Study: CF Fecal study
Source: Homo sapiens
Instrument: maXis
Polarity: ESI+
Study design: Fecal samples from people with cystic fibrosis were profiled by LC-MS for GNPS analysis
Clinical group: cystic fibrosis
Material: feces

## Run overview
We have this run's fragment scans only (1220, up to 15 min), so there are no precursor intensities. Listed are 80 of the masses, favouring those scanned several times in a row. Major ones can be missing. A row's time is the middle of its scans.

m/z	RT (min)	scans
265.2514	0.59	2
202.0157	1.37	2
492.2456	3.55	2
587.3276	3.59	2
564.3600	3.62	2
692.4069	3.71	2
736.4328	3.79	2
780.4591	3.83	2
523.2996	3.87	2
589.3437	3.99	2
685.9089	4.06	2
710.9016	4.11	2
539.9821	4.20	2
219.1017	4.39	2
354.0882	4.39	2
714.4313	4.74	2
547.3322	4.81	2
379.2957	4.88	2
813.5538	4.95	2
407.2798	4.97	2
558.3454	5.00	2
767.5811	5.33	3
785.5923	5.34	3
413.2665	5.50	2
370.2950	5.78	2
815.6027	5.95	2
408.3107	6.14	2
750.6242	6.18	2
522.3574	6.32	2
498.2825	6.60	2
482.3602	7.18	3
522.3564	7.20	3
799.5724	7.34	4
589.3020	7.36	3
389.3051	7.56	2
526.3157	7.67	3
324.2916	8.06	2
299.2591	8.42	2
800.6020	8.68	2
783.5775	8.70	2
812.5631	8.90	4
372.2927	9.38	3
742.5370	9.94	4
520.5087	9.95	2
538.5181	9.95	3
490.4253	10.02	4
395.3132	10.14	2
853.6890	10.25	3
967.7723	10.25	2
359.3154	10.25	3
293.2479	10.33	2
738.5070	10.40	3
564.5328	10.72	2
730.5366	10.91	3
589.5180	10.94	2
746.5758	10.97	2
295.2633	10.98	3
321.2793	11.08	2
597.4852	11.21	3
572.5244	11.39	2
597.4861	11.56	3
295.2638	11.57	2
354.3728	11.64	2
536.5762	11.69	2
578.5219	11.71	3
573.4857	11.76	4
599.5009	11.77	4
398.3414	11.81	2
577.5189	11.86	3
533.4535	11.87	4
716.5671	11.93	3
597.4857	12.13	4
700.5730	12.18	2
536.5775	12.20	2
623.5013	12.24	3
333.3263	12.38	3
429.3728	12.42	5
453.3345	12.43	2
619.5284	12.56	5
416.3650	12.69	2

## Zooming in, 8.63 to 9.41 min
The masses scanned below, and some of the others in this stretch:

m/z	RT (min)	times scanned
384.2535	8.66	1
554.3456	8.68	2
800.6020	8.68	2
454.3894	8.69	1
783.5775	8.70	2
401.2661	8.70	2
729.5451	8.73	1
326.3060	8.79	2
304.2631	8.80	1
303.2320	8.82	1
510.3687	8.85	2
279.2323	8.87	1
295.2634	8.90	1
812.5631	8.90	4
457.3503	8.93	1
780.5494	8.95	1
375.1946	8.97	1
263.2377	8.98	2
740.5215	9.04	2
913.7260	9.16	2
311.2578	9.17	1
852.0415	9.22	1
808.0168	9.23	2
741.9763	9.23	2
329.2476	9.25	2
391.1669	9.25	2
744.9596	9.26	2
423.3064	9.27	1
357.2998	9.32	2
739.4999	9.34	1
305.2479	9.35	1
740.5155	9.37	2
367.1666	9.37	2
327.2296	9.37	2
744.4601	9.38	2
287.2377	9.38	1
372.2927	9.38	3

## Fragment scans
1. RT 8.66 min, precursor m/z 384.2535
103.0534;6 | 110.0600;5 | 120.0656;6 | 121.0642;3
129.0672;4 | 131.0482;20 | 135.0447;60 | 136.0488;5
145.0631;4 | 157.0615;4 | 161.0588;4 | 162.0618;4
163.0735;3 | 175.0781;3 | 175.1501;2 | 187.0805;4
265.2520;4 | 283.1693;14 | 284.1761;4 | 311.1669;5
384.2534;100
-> Tentative: guineensine (C24H33NO3, [M+H]+), c1(C=CCCCCCCC=CC=CC(=O)NCC(C)C)ccc2c(c1)OCO2, or a close isomer. The spectrum does not place double bonds or branches. Compound class: Organoheterocyclic compounds > Benzodioxoles.
Peak assignments: 384.2534 precursor; 283.1693 C19H23O2+; 161.0588 C10H9O2+; 135.0447 C8H7O2+; 131.0482 C9H7O+; 110.0600 C6H8NO+; 103.0534 C8H7+

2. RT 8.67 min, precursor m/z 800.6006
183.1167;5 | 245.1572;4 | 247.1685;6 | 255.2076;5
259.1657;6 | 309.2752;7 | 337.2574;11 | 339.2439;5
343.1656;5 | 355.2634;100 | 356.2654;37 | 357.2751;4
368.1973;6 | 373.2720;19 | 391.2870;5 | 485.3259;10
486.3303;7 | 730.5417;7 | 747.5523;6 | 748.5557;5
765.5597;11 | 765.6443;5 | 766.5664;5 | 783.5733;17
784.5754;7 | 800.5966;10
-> C48H82NO8+; most likely C48H78O8 as [M+NH4]+. No structure assigned.
Peak assignments: 800.5966 precursor; 783.5733 C48H79O8+ loss of NH3; 766.5664 C47H76NO7+; 748.5557 C47H74NO6+; 747.5523 C48H75O6+ loss of 2 H2O + NH3; 730.5417 C47H72NO5+; 485.3259 C30H45O5+; 373.2720 C24H37O3+; 355.2634 C24H35O2+; 337.2574 C17H37O6+; 247.1685 C16H23O2+; 183.1167 C14H15+

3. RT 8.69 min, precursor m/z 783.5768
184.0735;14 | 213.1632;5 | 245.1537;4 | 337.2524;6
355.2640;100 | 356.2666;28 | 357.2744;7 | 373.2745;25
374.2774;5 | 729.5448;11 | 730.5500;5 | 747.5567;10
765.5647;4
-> Appears at about the same time as scan 2, and together they fit one molecule, C48H78O8, as [M+NH4]+ there and [M+H]+ here. [M+H]+ of C48H78O8; a weak lead is CC(CCC(=O)O)C1CCC2C3C(O)CC4CC(OC(=O)CCC(C)C5CCC6C7C(O)CC8CC(O)CCC8(C)C7CC(O)C56C)CCC4(C)C3CCC12C or something close to it.
Peak assignments: 765.5647 C48H77O7+ loss of H2O; 747.5567 C48H75O6+ loss of 2 H2O; 729.5448 C48H73O5+ loss of 3 H2O; 373.2745 C24H37O3+; 355.2640 C24H35O2+; 337.2524 C24H33O+; 245.1537 C16H21O2+; 213.1632 C16H21+
Candidates for C48H78O8 [M+H]+, with the chance of each: CC(CCC(=O)O)C1CCC2C3C(O)CC4CC(OC(=O)CCC(C)C5CCC6C7C(O)CC8CC(O)CCC8(C)C7CC(O)C56C)CCC4(C)C3CCC12C: 24%; CC(CCC(=O)OC1CCC2(C)C(C1)CC(O)C1C2CC(O)C2(C)C(C(C)CCC(=O)O)CCC12)C1CCC2C3CCC4CC(O)CCC4(C)C3CC(O)C12C: 12%; CC(CCC(=O)OC1CCC2(C)C(C1)CC(O)C1C2CC(O)C2(C)C(C(C)CCC(=O)O)CCC12)C1CCC2C3C(O)CC4CC(O)CCC4(C)C3CCC12C: 7%; something else: 57%

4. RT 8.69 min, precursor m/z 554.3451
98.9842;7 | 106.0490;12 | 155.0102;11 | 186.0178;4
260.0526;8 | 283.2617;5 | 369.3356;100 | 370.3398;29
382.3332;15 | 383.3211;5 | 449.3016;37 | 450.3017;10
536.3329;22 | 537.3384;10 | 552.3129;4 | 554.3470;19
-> Probably LPS 20:0, C26H52NO9P, as [M+H]+.
Peak assignments: 554.3470 precursor; 536.3329 C26H51NO8P+ loss of H2O; 449.3016 C23H46O6P+; 382.3332 C23H44NO3+; 369.3356 C23H45O3+; 283.2617 C18H35O2+; 260.0526 C6H15NO8P+; 155.0102 C3H8O5P+; 106.0490 C3H8NO3+; 98.9842 H4O4P+

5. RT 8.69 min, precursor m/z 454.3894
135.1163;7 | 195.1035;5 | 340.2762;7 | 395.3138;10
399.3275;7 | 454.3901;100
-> Ion formula probably C27H52NO4+.
Peak assignments: 454.3901 precursor; 395.3138 C24H43O4+ loss of C3H9N; 340.2762 C24H36O+•; 135.1163 C10H15+

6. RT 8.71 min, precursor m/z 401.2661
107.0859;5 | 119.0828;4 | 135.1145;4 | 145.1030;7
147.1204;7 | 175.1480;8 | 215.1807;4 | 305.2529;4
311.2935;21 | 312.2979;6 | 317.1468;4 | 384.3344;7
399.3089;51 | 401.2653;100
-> Ion formula probably C23H38NaO4+. A better scan would help confirm this.

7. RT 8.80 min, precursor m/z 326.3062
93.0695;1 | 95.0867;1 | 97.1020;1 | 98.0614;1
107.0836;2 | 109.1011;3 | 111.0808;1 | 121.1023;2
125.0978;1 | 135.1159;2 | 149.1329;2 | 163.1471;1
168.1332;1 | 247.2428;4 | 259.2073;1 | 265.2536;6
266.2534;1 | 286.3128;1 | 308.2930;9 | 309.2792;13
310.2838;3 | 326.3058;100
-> Ion formula C20H40NO2+; adduct and structure open. Class: Organonitrogen compounds.
Peak assignments: 326.3058 precursor; 309.2792 C20H37O2+ loss of NH3; 308.2930 C20H38NO+ loss of H2O; 265.2536 C18H33O+ loss of C2H7NO; 247.2428 C18H31+; 163.1471 C12H19+; 149.1329 C11H17+; 135.1159 C10H15+; 111.0808 C7H11O+; 109.1011 C8H13+; 97.1020 C7H13+; 93.0695 C7H9+

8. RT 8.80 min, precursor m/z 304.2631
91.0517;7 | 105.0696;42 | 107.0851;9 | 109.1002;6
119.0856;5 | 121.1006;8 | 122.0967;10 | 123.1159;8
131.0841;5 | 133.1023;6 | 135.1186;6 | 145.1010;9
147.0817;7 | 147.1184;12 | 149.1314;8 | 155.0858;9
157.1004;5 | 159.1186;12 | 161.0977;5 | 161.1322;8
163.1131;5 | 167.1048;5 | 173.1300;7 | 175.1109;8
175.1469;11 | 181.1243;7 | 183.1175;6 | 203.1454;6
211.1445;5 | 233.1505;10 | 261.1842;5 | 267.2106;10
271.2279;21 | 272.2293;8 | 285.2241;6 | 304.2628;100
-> Ion formula probably C20H34NO+.
Peak assignments: 304.2628 precursor; 271.2279 C19H29N+•; 175.1109 C12H15O+; 161.1322 C12H17+; 157.1004 C12H13+; 155.0858 C12H11+; 149.1314 C11H17+; 145.1010 C11H13+; 123.1159 C9H15+; 122.0967 C8H12N+; 121.1006 C9H13+; 119.0856 C9H11+; 109.1002 C8H13+; 107.0851 C8H11+; 105.0696 C8H9+
Candidates for C20H33NO [M+H]+, with the chance of each: COC1CCC2(C)C(=CCC3C2CCC2(C)C(N)CCC32)C1: 13%; CNC1CCC2C3CCC4CC(O)C=CC4(C)C3CCC12C: 11%; CNC1CCC2C3CCC4=CC(O)CCC4(C)C3CCC12C: 5%; CNC1CCC2C3CC=C4CC(O)CCC4(C)C3CCC12C (in silico): 4%; something else: 67%

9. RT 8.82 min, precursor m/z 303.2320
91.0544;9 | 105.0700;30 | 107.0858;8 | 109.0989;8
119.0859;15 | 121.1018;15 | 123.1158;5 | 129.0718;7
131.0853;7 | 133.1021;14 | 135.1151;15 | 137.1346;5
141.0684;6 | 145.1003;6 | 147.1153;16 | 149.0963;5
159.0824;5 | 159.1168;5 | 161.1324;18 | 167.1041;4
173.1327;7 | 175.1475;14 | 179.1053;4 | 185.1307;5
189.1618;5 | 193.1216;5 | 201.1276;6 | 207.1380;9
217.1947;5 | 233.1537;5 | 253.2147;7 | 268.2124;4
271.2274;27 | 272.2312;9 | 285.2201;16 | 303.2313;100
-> Ion formula C20H31O2+; adduct and structure open.
Peak assignments: 303.2313 precursor; 285.2201 C20H29O+ loss of H2O; 253.2147 C16H29O2+ loss of C4H2; 233.1537 C15H21O2+ loss of C5H10; 217.1947 C16H25+ loss of C4H6O2; 207.1380 C13H19O2+ loss of C7H12; 201.1276 C14H17O+; 193.1216 C12H17O2+; 175.1475 C13H19+; 173.1327 C13H17+; 161.1324 C12H17+; 159.1168 C12H15+; 149.0963 C10H13O+; 145.1003 C11H13+; 133.1021 C10H13+; 131.0853 C10H11+; 123.1158 C9H15+; 121.1018 C9H13+; 119.0859 C9H11+; 107.0858 C8H11+; 105.0700 C8H9+; 91.0544 C7H7+

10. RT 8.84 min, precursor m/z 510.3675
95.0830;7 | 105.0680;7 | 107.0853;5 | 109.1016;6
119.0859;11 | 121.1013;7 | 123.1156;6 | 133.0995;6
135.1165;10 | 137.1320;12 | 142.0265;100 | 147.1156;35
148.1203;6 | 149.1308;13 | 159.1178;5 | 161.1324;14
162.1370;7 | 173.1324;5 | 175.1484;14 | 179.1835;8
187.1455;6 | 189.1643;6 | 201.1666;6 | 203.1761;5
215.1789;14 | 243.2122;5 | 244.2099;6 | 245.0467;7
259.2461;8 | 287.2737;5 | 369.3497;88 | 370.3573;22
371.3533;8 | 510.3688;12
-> [M+H]+ of C29H52NO4P; best candidate, uncertain: CC(C)CCCC(C)C1CCC2C3CC=C4CC(OP(=O)(O)OCCN)CCC4(C)C3CCC12C. Class: Steroids and steroid derivatives.
Peak assignments: 510.3688 precursor; 369.3497 C27H45+; 287.2737 C21H35+; 243.2122 C18H27+; 215.1789 C16H23+; 189.1643 C14H21+; 175.1484 C13H19+; 173.1324 C13H17+; 161.1324 C12H17+; 159.1178 C12H15+; 142.0265 C2H9NO4P+; 137.1320 C10H17+; 135.1165 C10H15+; 121.1013 C9H13+; 119.0859 C9H11+; 109.1016 C8H13+; 107.0853 C8H11+
Candidates for C29H52NO4P [M+H]+, with the chance of each: CC(C)CCCC(C)C1CCC2C3CC=C4CC(OP(=O)(O)OCCN)CCC4(C)C3CCC12C: 56%; CC(C)CCCC(C)C1CCC2C3CC=C4CC(NCCOP(=O)(O)O)CCC4(C)C3CCC12C (in silico): 4%; something else: 40%

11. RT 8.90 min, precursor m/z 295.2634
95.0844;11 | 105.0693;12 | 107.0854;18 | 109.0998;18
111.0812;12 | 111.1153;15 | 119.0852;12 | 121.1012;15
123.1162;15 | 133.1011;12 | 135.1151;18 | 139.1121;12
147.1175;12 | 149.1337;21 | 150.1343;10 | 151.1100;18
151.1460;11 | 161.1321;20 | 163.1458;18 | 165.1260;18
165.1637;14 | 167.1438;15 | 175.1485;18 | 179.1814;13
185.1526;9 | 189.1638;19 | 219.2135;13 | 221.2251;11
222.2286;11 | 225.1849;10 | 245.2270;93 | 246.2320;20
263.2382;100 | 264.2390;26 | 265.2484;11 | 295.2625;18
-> Ion formula C19H35O2+; adduct and structure open. A better scan would help confirm this.
Peak assignments: 295.2625 precursor; 263.2382 C18H31O+ loss of CH4O; 245.2270 C18H29+; 225.1849 C14H25O2+ loss of C5H10; 221.2251 C16H29+ loss of C3H6O2; 185.1526 C11H21O2+; 167.1438 C11H19O+; 165.1637 C12H21+; 161.1321 C12H17+; 147.1175 C11H15+; 139.1121 C9H15O+; 133.1011 C10H13+; 123.1162 C9H15+; 121.1012 C9H13+; 119.0852 C9H11+; 111.0812 C7H11O+; 107.0854 C8H11+; 105.0693 C8H9+

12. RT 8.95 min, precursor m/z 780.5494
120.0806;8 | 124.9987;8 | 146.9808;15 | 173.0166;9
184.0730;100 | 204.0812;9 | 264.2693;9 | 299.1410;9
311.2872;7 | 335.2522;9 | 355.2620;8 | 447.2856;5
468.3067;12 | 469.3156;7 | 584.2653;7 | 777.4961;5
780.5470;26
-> C44H79NO8P+; most likely C44H78NO8P as [M+H]+. No structure assigned. Class: Glycerophospholipids.
Peak assignments: 780.5470 precursor; 468.3067 C22H47NO7P+; 447.2856 C23H44O6P+; 264.2693 C18H34N+; 204.0812 C15H10N+; 184.0730 C5H15NO4P+; 124.9987 C2H6O4P+; 120.0806 C8H10N+

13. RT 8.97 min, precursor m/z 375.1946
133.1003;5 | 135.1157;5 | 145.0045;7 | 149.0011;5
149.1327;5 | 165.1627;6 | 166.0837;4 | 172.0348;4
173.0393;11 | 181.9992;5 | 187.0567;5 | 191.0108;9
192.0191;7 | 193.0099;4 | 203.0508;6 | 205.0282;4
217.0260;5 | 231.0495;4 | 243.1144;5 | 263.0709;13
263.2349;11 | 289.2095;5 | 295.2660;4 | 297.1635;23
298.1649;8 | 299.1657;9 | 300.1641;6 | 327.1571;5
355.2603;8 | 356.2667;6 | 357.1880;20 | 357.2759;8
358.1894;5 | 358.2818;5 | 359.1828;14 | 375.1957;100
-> Precursor loses C2H5NO2 to 300.1641. By mass alone: 149.1327 C11H17+. No formula scored well. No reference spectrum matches.

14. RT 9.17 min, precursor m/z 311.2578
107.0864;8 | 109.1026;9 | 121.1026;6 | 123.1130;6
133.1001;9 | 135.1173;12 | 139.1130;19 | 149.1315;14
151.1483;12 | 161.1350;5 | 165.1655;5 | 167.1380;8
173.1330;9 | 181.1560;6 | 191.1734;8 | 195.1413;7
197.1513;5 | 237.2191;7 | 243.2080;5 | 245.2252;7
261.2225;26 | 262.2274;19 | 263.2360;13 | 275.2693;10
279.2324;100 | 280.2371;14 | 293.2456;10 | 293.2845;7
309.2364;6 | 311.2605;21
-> Ion formula C19H35O3+; adduct and structure open. Class: Fatty Acyls.
Peak assignments: 311.2605 precursor; 293.2456 C19H33O2+ loss of H2O; 279.2324 C18H31O2+ loss of CH4O; 263.2360 C18H31O+ loss of CH4O2; 262.2274 C18H30O+•; 261.2225 C18H29O+; 245.2252 C18H29+; 151.1483 C11H19+; 149.1315 C11H17+; 135.1173 C10H15+; 133.1001 C10H13+; 107.0864 C8H11+

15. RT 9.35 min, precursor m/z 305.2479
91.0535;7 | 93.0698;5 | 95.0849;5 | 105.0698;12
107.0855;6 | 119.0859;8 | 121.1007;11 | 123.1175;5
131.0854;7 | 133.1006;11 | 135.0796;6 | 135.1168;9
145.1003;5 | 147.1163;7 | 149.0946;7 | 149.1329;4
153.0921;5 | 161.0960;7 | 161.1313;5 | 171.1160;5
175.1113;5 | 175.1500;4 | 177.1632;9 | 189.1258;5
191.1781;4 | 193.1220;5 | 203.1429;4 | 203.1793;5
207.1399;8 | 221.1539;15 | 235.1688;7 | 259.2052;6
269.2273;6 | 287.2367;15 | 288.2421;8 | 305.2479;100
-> Lipid FA 20:4 (C20H32O2, [M+H]+), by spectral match. Belongs to fatty acid.
Peak assignments: 305.2479 precursor; 287.2367 C20H31O+ loss of H2O; 269.2273 C20H29+ loss of 2 H2O; 259.2052 C18H27O+ loss of C2H6O; 235.1688 C15H23O2+ loss of C5H10; 221.1539 C14H21O2+ loss of C6H12; 203.1793 C15H23+; 203.1429 C14H19O+; 193.1220 C12H17O2+; 177.1632 C13H21+; 175.1113 C12H15O+; 161.0960 C11H13O+; 149.1329 C11H17+; 147.1163 C11H15+; 135.1168 C10H15+; 135.0796 C9H11O+; 133.1006 C10H13+; 131.0854 C10H11+; 123.1175 C9H15+; 121.1007 C9H13+; 119.0859 C9H11+; 107.0855 C8H11+; 105.0698 C8H9+; 95.0849 C7H11+; 93.0698 C7H9+

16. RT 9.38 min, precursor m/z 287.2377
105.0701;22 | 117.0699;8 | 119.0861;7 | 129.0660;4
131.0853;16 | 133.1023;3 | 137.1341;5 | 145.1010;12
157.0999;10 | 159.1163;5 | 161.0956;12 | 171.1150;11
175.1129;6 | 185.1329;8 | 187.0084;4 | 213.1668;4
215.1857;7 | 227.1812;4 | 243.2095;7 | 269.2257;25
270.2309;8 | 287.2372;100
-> Appears at about the same time as scan 15, and together they fit one molecule, C20H32O2, as [M+H]+ there and [M+H-H2O]+ here. The ion is then C20H31O+.
Peak assignments: 287.2372 precursor; 269.2257 C20H29+ loss of H2O; 243.2095 C18H27+ loss of C2H4O; 185.1329 C14H17+; 161.0956 C11H13O+; 159.1163 C12H15+; 145.1010 C11H13+; 131.0853 C10H11+; 119.0861 C9H11+; 117.0699 C9H9+; 105.0701 C8H9+

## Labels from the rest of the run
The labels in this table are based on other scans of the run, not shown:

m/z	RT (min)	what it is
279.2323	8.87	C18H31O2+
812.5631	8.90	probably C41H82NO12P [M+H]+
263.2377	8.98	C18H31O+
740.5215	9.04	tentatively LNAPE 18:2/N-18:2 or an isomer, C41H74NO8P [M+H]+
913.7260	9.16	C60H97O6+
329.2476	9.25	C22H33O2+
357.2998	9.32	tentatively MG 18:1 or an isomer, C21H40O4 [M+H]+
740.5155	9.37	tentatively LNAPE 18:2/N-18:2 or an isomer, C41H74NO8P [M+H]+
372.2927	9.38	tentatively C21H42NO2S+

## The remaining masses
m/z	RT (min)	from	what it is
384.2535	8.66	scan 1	tentatively guineensine or an isomer, C24H33NO3 [M+H]+
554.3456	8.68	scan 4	likely LPS 20:0, C26H52NO9P [M+H]+
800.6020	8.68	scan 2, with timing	probably [M+NH4]+ of the molecule that gives 783.5775 (C48H78O8)
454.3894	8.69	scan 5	tentatively C27H52NO4+
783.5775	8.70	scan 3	tentatively CC(CCC(=O)O)C1CCC2C3C(O)CC4CC(OC(=O)CCC(C)C5CCC6C7C(O)CC8CC(O)CCC8(C)C7CC(O)C56C)CCC4(C)C3CCC12C or an isomer, C48H78O8 [M+H]+
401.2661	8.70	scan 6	tentatively C23H38NaO4+
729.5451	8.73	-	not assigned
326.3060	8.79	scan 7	C20H40NO2+
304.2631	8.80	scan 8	tentatively C20H34NO+
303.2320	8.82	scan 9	C20H31O2+
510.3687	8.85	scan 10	tentatively CC(C)CCCC(C)C1CCC2C3CC=C4CC(OP(=O)(O)OCCN)CCC4(C)C3CCC12C, C29H52NO4P [M+H]+
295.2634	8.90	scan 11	probably C19H35O2+
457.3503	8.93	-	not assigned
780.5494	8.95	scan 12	probably C44H78NO8P [M+H]+
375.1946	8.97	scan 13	not assigned
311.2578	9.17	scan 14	C19H35O3+
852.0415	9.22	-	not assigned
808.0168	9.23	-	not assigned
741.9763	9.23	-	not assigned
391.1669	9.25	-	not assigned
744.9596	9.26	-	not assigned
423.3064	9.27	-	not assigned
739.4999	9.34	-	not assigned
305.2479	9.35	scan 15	putatively FA 20:4, C20H32O2 [M+H]+
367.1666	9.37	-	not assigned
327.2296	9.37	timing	probably [M+Na]+ of the molecule that gives 305.2479 (putatively FA 20:4)
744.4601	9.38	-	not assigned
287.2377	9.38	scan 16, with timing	probably [M+H-H2O]+ of the molecule that gives 305.2479 (putatively FA 20:4)

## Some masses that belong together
- At 8.70 min, 2 masses probably come from one molecule, tentatively CC(CCC(=O)O)C1CCC2C3C(O)CC4CC(OC(=O)CCC(C)C5CCC6C7C(O)CC8CC(O)CCC8(C)C7CC(O)C56C)CCC4(C)C3CCC12C or an isomer (C48H78O8): 783.5775 [M+H]+ and 800.6020 [M+NH4]+.
- At 9.35 min, 3 masses probably come from one molecule, putatively FA 20:4 (C20H32O2): 305.2479 [M+H]+, 327.2296 [M+Na]+ and 287.2377 [M+H-H2O]+.